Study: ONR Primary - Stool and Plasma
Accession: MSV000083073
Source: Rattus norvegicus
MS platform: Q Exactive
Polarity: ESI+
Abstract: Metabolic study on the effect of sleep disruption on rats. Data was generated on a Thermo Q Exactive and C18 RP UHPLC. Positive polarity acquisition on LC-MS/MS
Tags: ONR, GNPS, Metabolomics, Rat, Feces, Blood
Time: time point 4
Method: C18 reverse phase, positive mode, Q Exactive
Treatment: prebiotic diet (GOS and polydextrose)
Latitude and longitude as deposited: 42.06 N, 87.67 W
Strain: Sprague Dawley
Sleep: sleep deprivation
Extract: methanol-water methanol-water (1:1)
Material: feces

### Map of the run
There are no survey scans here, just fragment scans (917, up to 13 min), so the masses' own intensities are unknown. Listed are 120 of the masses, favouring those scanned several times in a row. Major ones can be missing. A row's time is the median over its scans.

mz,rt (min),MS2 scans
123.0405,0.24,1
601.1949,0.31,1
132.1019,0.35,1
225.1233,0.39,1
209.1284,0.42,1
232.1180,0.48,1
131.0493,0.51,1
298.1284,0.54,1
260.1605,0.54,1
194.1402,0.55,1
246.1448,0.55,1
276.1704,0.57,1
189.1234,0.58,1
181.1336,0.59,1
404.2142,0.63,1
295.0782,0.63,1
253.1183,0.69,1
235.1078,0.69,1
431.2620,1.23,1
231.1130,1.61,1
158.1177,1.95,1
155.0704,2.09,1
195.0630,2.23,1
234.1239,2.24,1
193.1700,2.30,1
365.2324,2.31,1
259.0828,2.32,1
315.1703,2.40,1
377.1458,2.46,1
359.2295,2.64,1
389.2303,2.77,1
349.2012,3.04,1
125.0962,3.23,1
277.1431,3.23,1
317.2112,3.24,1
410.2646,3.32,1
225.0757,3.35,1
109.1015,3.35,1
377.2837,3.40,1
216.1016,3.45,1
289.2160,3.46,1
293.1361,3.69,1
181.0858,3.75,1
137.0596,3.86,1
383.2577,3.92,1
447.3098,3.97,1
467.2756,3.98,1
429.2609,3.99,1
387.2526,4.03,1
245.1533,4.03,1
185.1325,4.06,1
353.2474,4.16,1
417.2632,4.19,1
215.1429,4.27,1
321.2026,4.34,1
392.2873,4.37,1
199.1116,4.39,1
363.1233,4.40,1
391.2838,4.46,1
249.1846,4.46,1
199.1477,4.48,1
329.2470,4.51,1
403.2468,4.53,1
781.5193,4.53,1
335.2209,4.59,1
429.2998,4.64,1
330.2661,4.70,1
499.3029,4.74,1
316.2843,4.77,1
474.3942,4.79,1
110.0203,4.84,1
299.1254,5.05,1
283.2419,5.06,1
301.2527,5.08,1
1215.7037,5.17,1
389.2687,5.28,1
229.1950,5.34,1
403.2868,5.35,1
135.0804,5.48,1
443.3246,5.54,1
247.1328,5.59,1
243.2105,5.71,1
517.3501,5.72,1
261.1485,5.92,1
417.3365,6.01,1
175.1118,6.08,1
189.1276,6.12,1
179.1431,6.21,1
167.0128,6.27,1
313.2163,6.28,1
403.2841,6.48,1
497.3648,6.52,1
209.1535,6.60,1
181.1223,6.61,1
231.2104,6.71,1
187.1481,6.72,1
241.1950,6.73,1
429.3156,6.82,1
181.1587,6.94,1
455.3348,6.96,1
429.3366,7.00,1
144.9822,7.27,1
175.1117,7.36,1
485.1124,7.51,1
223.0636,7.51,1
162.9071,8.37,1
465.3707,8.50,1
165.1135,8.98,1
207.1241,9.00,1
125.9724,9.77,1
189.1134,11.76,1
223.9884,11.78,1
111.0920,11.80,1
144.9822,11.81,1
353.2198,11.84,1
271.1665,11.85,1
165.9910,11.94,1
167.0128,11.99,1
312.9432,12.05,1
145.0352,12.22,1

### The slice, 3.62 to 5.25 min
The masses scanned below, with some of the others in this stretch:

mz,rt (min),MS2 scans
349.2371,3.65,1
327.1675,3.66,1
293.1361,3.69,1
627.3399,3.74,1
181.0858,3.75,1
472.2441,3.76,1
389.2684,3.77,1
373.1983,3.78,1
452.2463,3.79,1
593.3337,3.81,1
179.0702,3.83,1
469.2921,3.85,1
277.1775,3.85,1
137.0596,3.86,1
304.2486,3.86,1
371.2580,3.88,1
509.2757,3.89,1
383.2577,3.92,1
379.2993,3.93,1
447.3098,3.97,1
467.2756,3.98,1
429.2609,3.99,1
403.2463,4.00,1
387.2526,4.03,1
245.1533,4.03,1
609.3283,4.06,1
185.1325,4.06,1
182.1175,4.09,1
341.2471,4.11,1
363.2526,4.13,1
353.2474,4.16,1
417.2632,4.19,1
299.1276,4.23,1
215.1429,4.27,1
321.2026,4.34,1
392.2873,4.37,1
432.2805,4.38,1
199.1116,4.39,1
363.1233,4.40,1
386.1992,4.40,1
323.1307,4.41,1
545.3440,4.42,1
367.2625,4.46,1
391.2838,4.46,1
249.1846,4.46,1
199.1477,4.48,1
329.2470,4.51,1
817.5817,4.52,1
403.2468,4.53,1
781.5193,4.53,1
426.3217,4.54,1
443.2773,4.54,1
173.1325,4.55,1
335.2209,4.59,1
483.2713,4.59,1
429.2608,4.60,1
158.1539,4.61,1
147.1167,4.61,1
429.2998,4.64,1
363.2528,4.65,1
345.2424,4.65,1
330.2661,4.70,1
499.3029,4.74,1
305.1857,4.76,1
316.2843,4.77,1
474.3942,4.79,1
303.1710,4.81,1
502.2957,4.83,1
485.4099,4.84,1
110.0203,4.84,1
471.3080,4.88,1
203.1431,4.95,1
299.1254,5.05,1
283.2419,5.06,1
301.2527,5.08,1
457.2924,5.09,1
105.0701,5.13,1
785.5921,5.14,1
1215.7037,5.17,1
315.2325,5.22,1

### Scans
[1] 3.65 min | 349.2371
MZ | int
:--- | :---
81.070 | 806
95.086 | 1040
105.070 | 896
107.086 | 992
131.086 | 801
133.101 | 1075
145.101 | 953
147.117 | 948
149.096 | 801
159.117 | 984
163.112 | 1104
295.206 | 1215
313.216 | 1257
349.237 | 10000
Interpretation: [M+H]+ of C21H32O4; a weak lead is Alfadolone, CC12CC(=O)C3C(CCC4CC(O)CCC43C)C1CCC2C(=O)CO or something close to it.
Candidates for C21H32O4 [M+H]+, with the chance of each: 0.29 Alfadolone, CC12CC(=O)C3C(CCC4CC(O)CCC43C)C1CCC2C(=O)CO; 0.20 CC(=O)C1(O)CCC2C3CCC4CC(O)CCC4(C)C3C(=O)CC21C; 0.07 CC(=O)C1CCC2C3CCC4CC(O)C(O)CC4(C)C3C(=O)CC12C; 0.44 something else
Peak formulas, by exact mass: 81.070 C6H9+; 95.086 C7H11+; 105.070 C8H9+; 107.086 C8H11+; 131.086 C10H11+; 133.101 C10H13+; 145.101 C11H13+; 147.117 C11H15+; 149.096 C10H13O+; 159.117 C12H15+; 163.112 C11H15O+; 295.206 C21H27O+ (loss of 3 H2O); 313.216 C21H29O2+ (loss of 2 H2O); 349.237 precursor

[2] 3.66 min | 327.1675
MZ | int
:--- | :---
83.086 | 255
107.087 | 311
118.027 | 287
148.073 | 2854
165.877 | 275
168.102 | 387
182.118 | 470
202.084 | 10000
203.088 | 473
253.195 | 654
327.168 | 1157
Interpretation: Ion formula probably C17H24N2NaO3+.
Peak formulas, by exact mass: 148.073 C7H11NNaO+; 182.118 C10H16NO2+; 202.084 C10H13NNaO2+; 327.168 precursor

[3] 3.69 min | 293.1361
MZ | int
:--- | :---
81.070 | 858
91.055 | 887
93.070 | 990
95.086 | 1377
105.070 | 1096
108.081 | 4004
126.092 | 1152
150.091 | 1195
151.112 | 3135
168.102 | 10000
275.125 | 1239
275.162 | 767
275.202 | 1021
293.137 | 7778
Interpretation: Ion formula probably C14H22NaO5+. This scan alone may not settle the call.

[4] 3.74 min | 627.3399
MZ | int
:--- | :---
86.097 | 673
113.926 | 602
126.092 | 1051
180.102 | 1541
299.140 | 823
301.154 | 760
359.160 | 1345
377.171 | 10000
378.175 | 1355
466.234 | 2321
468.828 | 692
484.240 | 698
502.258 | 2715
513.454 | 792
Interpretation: Ion formula probably C33H47N4O8+.
Peak formulas, by exact mass: 86.097 C5H12N+; 126.092 C7H12NO+; 180.102 C10H14NO2+; 299.140 C17H19N2O3+; 359.160 C19H23N2O5+; 377.171 C19H25N2O6+; 466.234 C26H32N3O5+; 502.258 C28H38O8+•

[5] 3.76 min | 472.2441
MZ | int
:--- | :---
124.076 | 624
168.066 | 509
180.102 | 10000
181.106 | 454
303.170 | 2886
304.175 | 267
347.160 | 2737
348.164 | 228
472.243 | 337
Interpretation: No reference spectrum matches. Formula candidates: C25H34N3O6+, score 0.50. Small ions: 168.066 C8H10NO3+, 124.076 C7H10NO+.

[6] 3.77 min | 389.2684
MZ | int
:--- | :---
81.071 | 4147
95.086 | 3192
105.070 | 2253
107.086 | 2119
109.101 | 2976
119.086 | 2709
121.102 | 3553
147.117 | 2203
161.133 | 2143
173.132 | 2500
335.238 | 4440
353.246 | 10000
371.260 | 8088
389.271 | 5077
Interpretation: Ion formula C24H37O4+; adduct and structure open. Class: Steroids and steroid derivatives.
Peak formulas, by exact mass: 81.071 C6H9+; 95.086 C7H11+; 105.070 C8H9+; 107.086 C8H11+; 109.101 C8H13+; 119.086 C9H11+; 121.102 C9H13+; 147.117 C11H15+; 161.133 C12H17+; 173.132 C13H17+; 335.238 C24H31O+ (loss of 3 H2O); 371.260 C24H35O3+ (loss of H2O); 389.271 precursor

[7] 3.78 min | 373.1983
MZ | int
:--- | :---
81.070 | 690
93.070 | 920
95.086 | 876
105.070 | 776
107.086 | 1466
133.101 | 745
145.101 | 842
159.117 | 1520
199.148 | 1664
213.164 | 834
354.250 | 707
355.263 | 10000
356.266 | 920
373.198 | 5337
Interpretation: C20H30NaO5+; most likely C20H30O5 as [M+Na]+. No structure assigned.

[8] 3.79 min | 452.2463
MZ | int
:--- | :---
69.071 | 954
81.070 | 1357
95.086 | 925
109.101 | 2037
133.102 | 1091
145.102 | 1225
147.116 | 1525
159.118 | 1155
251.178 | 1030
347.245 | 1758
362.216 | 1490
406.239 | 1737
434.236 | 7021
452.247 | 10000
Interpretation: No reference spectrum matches. No formula scored well. Small ions: 159.118 C12H15+, 145.102 C11H13+, 133.102 C10H13+, 109.101 C8H13+, 95.086 C7H11+, 81.070 C6H9+.

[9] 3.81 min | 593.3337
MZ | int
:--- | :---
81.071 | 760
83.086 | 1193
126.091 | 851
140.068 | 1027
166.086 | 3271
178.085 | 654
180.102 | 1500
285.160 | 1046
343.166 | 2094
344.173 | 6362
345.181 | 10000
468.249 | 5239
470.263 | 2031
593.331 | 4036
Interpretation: [M+H]+ of C33H44N4O6; best candidate, uncertain: Urobilinogen, CCC1=C(C)C(Cc2[nH]c(Cc3[nH]c(CC4NC(=O)C(C)=C4CC)c(C)c3CCC(=O)O)c(CCC(=O)O)c2C)NC1=O. Class: Tetrapyrroles and derivatives.
Candidates for C33H44N4O6 [M+H]+, with the chance of each: 0.52 Urobilinogen, CCC1=C(C)C(Cc2[nH]c(Cc3[nH]c(CC4NC(=O)C(C)=C4CC)c(C)c3CCC(=O)O)c(CCC(=O)O)c2C)NC1=O; 0.48 something else
Peak formulas, by exact mass: 81.071 C6H9+; 83.086 C6H11+; 126.091 C7H12NO+; 166.086 C9H12NO2+; 180.102 C10H14NO2+; 285.160 C17H21N2O2+; 343.166 C19H23N2O4+; 345.181 C19H25N2O4+; 468.249 C26H34N3O5+; 593.331 precursor

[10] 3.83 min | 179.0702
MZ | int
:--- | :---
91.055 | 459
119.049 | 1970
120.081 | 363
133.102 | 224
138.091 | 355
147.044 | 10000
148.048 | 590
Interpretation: [M+H]+ of C10H10O3; probably Methyl 4-hydroxycinnamate, COC(=O)C=Cc1ccc(O)cc1 or a near isomer. Class: Cinnamic acids and derivatives.
Candidates for C10H10O3 [M+H]+, with the chance of each: 0.41 Methyl 4-hydroxycinnamate, COC(=O)C=Cc1ccc(O)cc1; 0.04 methyl (2E)-3-(3-hydroxyphenyl)acrylate, COC(=O)C=Cc1cccc(O)c1; 0.55 something else
Peak formulas, by exact mass: 91.055 C7H7+ (loss of C3H4O3); 119.049 C8H7O+ (loss of C2H4O2); 147.044 C9H7O2+ (loss of CH4O)

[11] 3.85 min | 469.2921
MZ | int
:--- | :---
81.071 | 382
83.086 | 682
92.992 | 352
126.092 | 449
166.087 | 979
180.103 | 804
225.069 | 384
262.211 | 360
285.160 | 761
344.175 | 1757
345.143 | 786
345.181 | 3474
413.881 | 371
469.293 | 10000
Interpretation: Ion formula C27H42NaO5+; adduct and structure open. This ion alone may not settle the call.

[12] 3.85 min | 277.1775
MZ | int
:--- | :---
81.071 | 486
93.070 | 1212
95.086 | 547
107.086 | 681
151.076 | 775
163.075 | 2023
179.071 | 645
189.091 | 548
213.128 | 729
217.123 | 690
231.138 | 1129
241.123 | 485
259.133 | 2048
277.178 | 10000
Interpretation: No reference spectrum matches. No formula scored well. Small ions: 107.086 C8H11+, 95.086 C7H11+, 93.070 C7H9+.

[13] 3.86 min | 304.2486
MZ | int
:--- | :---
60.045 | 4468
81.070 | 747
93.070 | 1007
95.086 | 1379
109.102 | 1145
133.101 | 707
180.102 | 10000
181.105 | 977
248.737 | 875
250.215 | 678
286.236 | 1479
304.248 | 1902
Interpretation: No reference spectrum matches. No formula scored well. Small ions: 95.086 C7H11+, 93.070 C7H9+, 81.070 C6H9+.

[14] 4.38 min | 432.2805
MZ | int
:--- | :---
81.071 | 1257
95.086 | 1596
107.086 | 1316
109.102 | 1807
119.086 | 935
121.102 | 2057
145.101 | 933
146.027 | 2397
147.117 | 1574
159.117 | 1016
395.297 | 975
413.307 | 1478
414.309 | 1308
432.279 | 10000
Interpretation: C24H40NaO5+; most likely C24H40O5 as [M+Na]+. No structure assigned. The selected precursor is its M+1 isotope peak.

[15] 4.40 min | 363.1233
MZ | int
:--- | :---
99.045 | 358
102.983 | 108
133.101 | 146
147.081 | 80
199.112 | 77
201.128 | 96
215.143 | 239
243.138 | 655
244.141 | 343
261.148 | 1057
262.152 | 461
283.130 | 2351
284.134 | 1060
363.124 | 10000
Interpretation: C17H24NaO5S+; most likely C17H24O5S as [M+Na]+. No structure assigned. This ion alone may not settle the call.
Peak formulas, by exact mass: 99.045 C5H7O2+; 102.983 CH4NaO2S+; 133.101 C10H13+; 201.128 C14H17O+; 215.143 C15H19O+; 243.138 C16H19O2+; 261.148 C16H21O3+; 283.130 C16H20NaO3+ (loss of CH4O2S); 363.124 precursor

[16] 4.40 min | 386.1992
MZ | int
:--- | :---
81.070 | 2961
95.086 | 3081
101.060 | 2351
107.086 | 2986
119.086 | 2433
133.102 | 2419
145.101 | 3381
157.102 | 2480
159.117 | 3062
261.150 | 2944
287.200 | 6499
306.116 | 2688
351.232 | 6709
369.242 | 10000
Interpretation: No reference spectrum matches. No formula scored well. Small ions: 159.117 C12H15+, 157.102 C12H13+, 133.102 C10H13+, 119.086 C9H11+, 107.086 C8H11+, 101.060 C5H9O2+, 95.086 C7H11+, 81.070 C6H9+.

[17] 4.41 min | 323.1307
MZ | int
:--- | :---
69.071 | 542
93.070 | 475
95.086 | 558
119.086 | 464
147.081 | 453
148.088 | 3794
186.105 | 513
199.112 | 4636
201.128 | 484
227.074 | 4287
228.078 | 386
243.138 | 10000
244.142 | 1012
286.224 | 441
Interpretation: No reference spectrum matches. Formula candidates: C17H23O4S+, score 0.28. Small ions: 95.086 C7H11+, 69.071 C5H9+.

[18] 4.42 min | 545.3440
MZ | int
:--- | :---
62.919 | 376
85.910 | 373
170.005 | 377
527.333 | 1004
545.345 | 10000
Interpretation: Ion formula probably C30H50NaO7+.

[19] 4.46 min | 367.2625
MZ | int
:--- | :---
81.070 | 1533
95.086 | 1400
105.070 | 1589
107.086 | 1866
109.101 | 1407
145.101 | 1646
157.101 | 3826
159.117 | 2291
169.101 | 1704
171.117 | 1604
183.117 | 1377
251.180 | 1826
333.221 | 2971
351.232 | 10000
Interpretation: Ion formula probably C25H35O2+.
Candidates for C25H38O4 [M+H-2H2O]+, with the chance of each: 0.05 5beta-Cholanic acid 3,7-dione methyl ester, COC(=O)CCC(C)C1CCC2C3C(=O)CC4CC(=O)CCC4(C)C3CCC12C; 0.04 COC(=O)CCC(C)C1CCC2C3C(=O)CC4C5OC5CCC4(C)C3CCC12C; 0.04 Methyl 3,6-dioxo-5beta-cholan-24-oate, COC(=O)CCC(C)C1CCC2C3CC(=O)C4CC(=O)CCC4(C)C3CCC12C; 0.87 something else
Peak formulas, by exact mass: 81.070 C6H9+; 95.086 C7H11+; 105.070 C8H9+; 107.086 C8H11+; 109.101 C8H13+; 145.101 C11H13+; 157.101 C12H13+; 159.117 C12H15+; 169.101 C13H13+; 171.117 C13H15+; 183.117 C14H15+; 251.180 C19H23+; 333.221 C24H29O+; 351.232 C24H31O2+ (loss of CH4)

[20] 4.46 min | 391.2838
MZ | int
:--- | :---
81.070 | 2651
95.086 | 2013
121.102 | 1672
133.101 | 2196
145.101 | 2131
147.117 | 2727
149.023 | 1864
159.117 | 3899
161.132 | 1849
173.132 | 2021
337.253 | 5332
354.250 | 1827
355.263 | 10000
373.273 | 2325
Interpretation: C24H39O4+; most likely C24H38O4 as [M+H]+. No structure assigned. Class: Steroids and steroid derivatives.
Candidates for C24H38O4 [M+H]+, with the chance of each: 0.06 3beta,6beta-Dihydroxychol-4-en-24-oic Acid, CC(CCC(=O)O)C1CCC2C3CC(O)C4=CC(O)CCC4(C)C3CCC12C; 0.06 3beta,7beta-Dihydroxychol-5-en-24-oic Acid, CC(CCC(=O)O)C1CCC2C3C(O)C=C4CC(O)CCC4(C)C3CCC12C; 0.88 something else
Peak formulas, by exact mass: 81.070 C6H9+; 95.086 C7H11+; 121.102 C9H13+; 133.101 C10H13+; 145.101 C11H13+; 147.117 C11H15+; 149.023 C8H5O3+; 159.117 C12H15+; 161.132 C12H17+; 173.132 C13H17+; 337.253 C24H33O+ (loss of 3 H2O); 373.273 C24H37O3+ (loss of H2O)

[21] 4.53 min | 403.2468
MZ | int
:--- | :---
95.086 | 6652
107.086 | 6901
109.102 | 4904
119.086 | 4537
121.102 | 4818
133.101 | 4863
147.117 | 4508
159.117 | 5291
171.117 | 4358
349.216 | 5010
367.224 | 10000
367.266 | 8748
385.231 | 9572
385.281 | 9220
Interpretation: Ion formula probably C24H35O5+.
Peak formulas, by exact mass: 95.086 C7H11+; 107.086 C8H11+; 109.102 C8H13+; 119.086 C9H11+; 121.102 C9H13+; 133.101 C10H13+; 147.117 C11H15+; 159.117 C12H15+; 171.117 C13H15+; 349.216 C24H29O2+ (loss of 3 H2O)

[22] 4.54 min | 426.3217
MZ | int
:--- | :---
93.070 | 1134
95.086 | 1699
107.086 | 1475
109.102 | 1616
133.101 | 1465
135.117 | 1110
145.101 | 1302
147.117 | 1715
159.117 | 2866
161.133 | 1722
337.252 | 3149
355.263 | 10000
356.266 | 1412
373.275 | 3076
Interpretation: [M+NH4]+ of C24H40O5, probably Muricholic acid, CC(CCC(=O)O)C1CCC2C3C(O)C(O)C4CC(O)CCC4(C)C3CCC12C.
Candidates for C24H40O5 [M+NH4]+, with the chance of each: 0.73 Muricholic acid, CC(CCC(=O)O)C1CCC2C3C(O)C(O)C4CC(O)CCC4(C)C3CCC12C; 0.05 CC(CCC(=O)O)C1CCC2C3C(O)CC4CC(O)CCC4(C)C3C(O)CC12C; 0.22 something else
Peak formulas, by exact mass: 93.070 C7H9+; 95.086 C7H11+; 107.086 C8H11+; 109.102 C8H13+; 133.101 C10H13+; 135.117 C10H15+; 145.101 C11H13+; 147.117 C11H15+; 159.117 C12H15+; 161.133 C12H17+; 337.252 C24H33O+; 355.263 C24H35O2+; 373.275 C24H37O3+ (loss of 2 H2O + NH3)

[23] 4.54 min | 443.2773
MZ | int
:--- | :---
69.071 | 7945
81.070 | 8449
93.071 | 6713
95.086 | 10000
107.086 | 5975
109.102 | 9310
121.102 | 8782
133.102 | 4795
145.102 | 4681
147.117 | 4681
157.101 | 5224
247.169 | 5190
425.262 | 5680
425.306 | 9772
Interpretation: Ion formula probably C25H40NaO5+.
Peak formulas, by exact mass: 69.071 C5H9+; 81.070 C6H9+; 93.071 C7H9+; 95.086 C7H11+; 107.086 C8H11+; 109.102 C8H13+; 121.102 C9H13+; 133.102 C10H13+; 145.102 C11H13+; 147.117 C11H15+; 157.101 C12H13+; 247.169 C16H23O2+

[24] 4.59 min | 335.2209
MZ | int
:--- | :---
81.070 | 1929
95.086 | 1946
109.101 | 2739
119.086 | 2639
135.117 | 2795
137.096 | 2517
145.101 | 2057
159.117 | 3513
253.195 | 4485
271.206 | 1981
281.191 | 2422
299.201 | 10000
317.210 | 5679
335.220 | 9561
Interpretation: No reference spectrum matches. No formula scored well. Losses from the precursor: H2O to 317.210, 2 H2O to 299.201, 3 H2O to 281.191, CH2O2 + H2O to 271.206. Small ions: 159.117 C12H15+, 145.101 C11H13+, 137.096 C9H13O+, 135.117 C10H15+, 119.086 C9H11+, 109.101 C8H13+, 95.086 C7H11+, 81.070 C6H9+.

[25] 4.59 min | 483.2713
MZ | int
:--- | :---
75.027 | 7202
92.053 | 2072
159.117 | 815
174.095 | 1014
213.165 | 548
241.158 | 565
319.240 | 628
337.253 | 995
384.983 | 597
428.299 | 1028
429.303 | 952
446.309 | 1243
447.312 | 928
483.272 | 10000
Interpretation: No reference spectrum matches. No formula scored well. Small ions: 159.117 C12H15+.

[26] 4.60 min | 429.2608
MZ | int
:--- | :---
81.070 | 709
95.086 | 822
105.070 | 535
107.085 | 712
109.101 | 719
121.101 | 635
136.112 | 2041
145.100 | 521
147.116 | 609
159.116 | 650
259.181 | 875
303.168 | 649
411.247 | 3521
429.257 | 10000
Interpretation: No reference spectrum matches. No formula scored well. Small ions: 136.112 C9H14N+, 109.101 C8H13+, 107.085 C8H11+, 105.070 C8H9+, 95.086 C7H11+, 81.070 C6H9+.

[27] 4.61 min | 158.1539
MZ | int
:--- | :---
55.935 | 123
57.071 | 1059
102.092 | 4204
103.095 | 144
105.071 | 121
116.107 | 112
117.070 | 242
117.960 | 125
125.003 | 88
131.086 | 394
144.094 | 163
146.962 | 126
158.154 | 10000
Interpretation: C9H20NO+; most likely C9H19NO as [M+H]+. No structure assigned. This scan alone may not settle the call.
Peak formulas, by exact mass: 57.071 C4H9+; 102.092 C5H12NO+ (loss of C4H8); 158.154 precursor

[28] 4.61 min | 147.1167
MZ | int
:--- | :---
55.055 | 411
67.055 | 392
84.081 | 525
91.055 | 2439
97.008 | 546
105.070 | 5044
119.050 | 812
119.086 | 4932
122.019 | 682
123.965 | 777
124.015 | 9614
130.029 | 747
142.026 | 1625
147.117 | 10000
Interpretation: Ion formula C11H15+; adduct and structure open. This scan alone may not settle the call.
Peak formulas, by exact mass: 55.055 C4H7+ (loss of C7H8); 67.055 C5H7+ (loss of C6H8); 91.055 C7H7+ (loss of C4H8); 105.070 C8H9+ (loss of C3H6); 119.086 C9H11+ (loss of C2H4); 147.117 precursor

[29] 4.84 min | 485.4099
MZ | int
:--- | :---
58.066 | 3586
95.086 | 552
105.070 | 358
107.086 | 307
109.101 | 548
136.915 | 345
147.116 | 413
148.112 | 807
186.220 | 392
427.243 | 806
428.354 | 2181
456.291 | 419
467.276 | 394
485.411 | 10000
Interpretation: Ion formula probably C31H53N2O2+.
Peak formulas, by exact mass: 58.066 C3H8N+; 95.086 C7H11+; 105.070 C8H9+; 107.086 C8H11+; 109.101 C8H13+; 147.116 C11H15+; 148.112 C10H14N+; 428.354 C28H46NO2+ (loss of C3H7N); 485.411 precursor

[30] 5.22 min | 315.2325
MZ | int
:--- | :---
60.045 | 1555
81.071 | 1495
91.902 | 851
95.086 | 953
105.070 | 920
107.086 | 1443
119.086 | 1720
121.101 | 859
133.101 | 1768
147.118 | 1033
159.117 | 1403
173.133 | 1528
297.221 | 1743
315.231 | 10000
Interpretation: [M+H-H2O]+ of C21H32O3; a weak lead is 5beta-dihydrodeoxycorticosterone, CC12CCC(=O)CC1CCC1C2CCC2(C)C(C(=O)CO)CCC12 or something close to it.
Candidates, with the chance of each: 0.41 5beta-dihydrodeoxycorticosterone, CC12CCC(=O)CC1CCC1C2CCC2(C)C(C(=O)CO)CCC12 as [M+H-H2O]+; 0.05 Dihydrotestosterone acetate, CC(=O)OC1CCC2C3CCC4CC(=O)CCC4(C)C3CCC12C as [M+H-H2O]+; 0.04 Epiandrosterone acetate, CC(=O)OC1CCC2(C)C(CCC3C4CCC(=O)C4(C)CCC32)C1 as [M+H-H2O]+; 0.03 16-Dehydropregnenolone, CC(=O)C1=CCC2C3CC=C4CC(O)CCC4(C)C3CCC12C as [M+H]+; 0.03 17-Hydroxypregnane-3,20-dione, CC(=O)C1(O)CCC2C3CCC4CC(=O)CCC4(C)C3CCC21C as [M+H-H2O]+; 0.44 something else
Peak formulas, by exact mass: 81.071 C6H9+; 95.086 C7H11+; 105.070 C8H9+; 107.086 C8H11+; 119.086 C9H11+; 121.101 C9H13+; 133.101 C10H13+; 147.118 C11H15+; 159.117 C12H15+; 173.133 C13H17+; 297.221 C21H29O+ (loss of H2O); 315.231 precursor

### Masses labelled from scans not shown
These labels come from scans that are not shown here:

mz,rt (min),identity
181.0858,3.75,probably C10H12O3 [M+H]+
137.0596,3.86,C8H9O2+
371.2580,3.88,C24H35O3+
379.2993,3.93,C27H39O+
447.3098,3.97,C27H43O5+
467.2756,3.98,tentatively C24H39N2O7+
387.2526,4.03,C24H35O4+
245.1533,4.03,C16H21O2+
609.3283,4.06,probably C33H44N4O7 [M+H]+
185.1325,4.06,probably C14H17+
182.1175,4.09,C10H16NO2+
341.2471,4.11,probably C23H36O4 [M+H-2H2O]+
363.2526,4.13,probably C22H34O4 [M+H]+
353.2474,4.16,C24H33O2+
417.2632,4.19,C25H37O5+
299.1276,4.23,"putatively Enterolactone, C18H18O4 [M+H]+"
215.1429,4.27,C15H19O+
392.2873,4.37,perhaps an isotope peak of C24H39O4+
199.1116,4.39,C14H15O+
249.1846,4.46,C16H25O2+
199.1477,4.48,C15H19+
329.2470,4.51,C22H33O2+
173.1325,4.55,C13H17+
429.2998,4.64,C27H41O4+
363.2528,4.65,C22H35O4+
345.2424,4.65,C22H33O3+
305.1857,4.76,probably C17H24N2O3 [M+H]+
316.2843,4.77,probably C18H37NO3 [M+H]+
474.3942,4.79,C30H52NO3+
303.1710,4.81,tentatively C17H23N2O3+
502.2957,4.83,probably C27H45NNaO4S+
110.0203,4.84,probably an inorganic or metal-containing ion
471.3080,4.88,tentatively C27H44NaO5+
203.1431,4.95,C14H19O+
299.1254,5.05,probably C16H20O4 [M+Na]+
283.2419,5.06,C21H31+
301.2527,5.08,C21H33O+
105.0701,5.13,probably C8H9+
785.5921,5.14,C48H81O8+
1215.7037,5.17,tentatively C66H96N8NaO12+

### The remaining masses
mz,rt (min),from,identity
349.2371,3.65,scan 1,"tentatively Alfadolone or an isomer, C21H32O4 [M+H]+"
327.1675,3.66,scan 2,tentatively C17H24N2NaO3+
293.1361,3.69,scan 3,tentatively C14H22NaO5+
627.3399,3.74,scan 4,tentatively C33H47N4O8+
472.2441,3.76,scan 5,no label
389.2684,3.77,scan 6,C24H37O4+
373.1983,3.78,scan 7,probably C20H30O5 [M+Na]+
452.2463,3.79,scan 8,no label
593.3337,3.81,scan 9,"tentatively Urobilinogen, C33H44N4O6 [M+H]+"
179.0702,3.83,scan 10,"likely Methyl 4-hydroxycinnamate or an isomer, C10H10O3 [M+H]+"
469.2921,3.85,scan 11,probably C27H42NaO5+
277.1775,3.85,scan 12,no label
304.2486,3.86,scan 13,no label
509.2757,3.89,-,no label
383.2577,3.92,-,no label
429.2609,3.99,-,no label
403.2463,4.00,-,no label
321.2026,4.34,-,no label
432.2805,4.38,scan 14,perhaps an isotope peak of C24H40NaO5+
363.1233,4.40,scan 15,probably C17H24O5S [M+Na]+
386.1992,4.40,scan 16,no label
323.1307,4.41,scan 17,no label
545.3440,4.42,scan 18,tentatively C30H50NaO7+
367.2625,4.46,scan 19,tentatively C25H35O2+
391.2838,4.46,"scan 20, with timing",probably [M+H-H2O]+ of the molecule that gives 426.3217 (likely Muricholic acid)
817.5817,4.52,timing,probably [2M+H]+ of the molecule that gives 426.3217 (likely Muricholic acid)
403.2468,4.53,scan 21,tentatively C24H35O5+
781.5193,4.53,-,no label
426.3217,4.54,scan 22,"likely Muricholic acid, C24H40O5 [M+NH4]+"
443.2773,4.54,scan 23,tentatively C25H40NaO5+
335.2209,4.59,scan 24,no label
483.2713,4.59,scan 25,no label
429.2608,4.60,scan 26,no label
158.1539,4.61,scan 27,probably C9H19NO [M+H]+
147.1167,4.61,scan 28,probably C11H15+
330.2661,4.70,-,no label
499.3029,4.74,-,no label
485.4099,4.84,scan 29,tentatively C31H53N2O2+
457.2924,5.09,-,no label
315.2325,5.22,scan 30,"tentatively 5beta-dihydrodeoxycorticosterone or an isomer, C21H32O3 [M+H-H2O]+"

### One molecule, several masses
- At 4.54 min, 3 masses probably come from one molecule, likely Muricholic acid (C24H40O5): 426.3217 [M+NH4]+, 391.2838 [M+H-H2O]+ and 817.5817 [2M+H]+.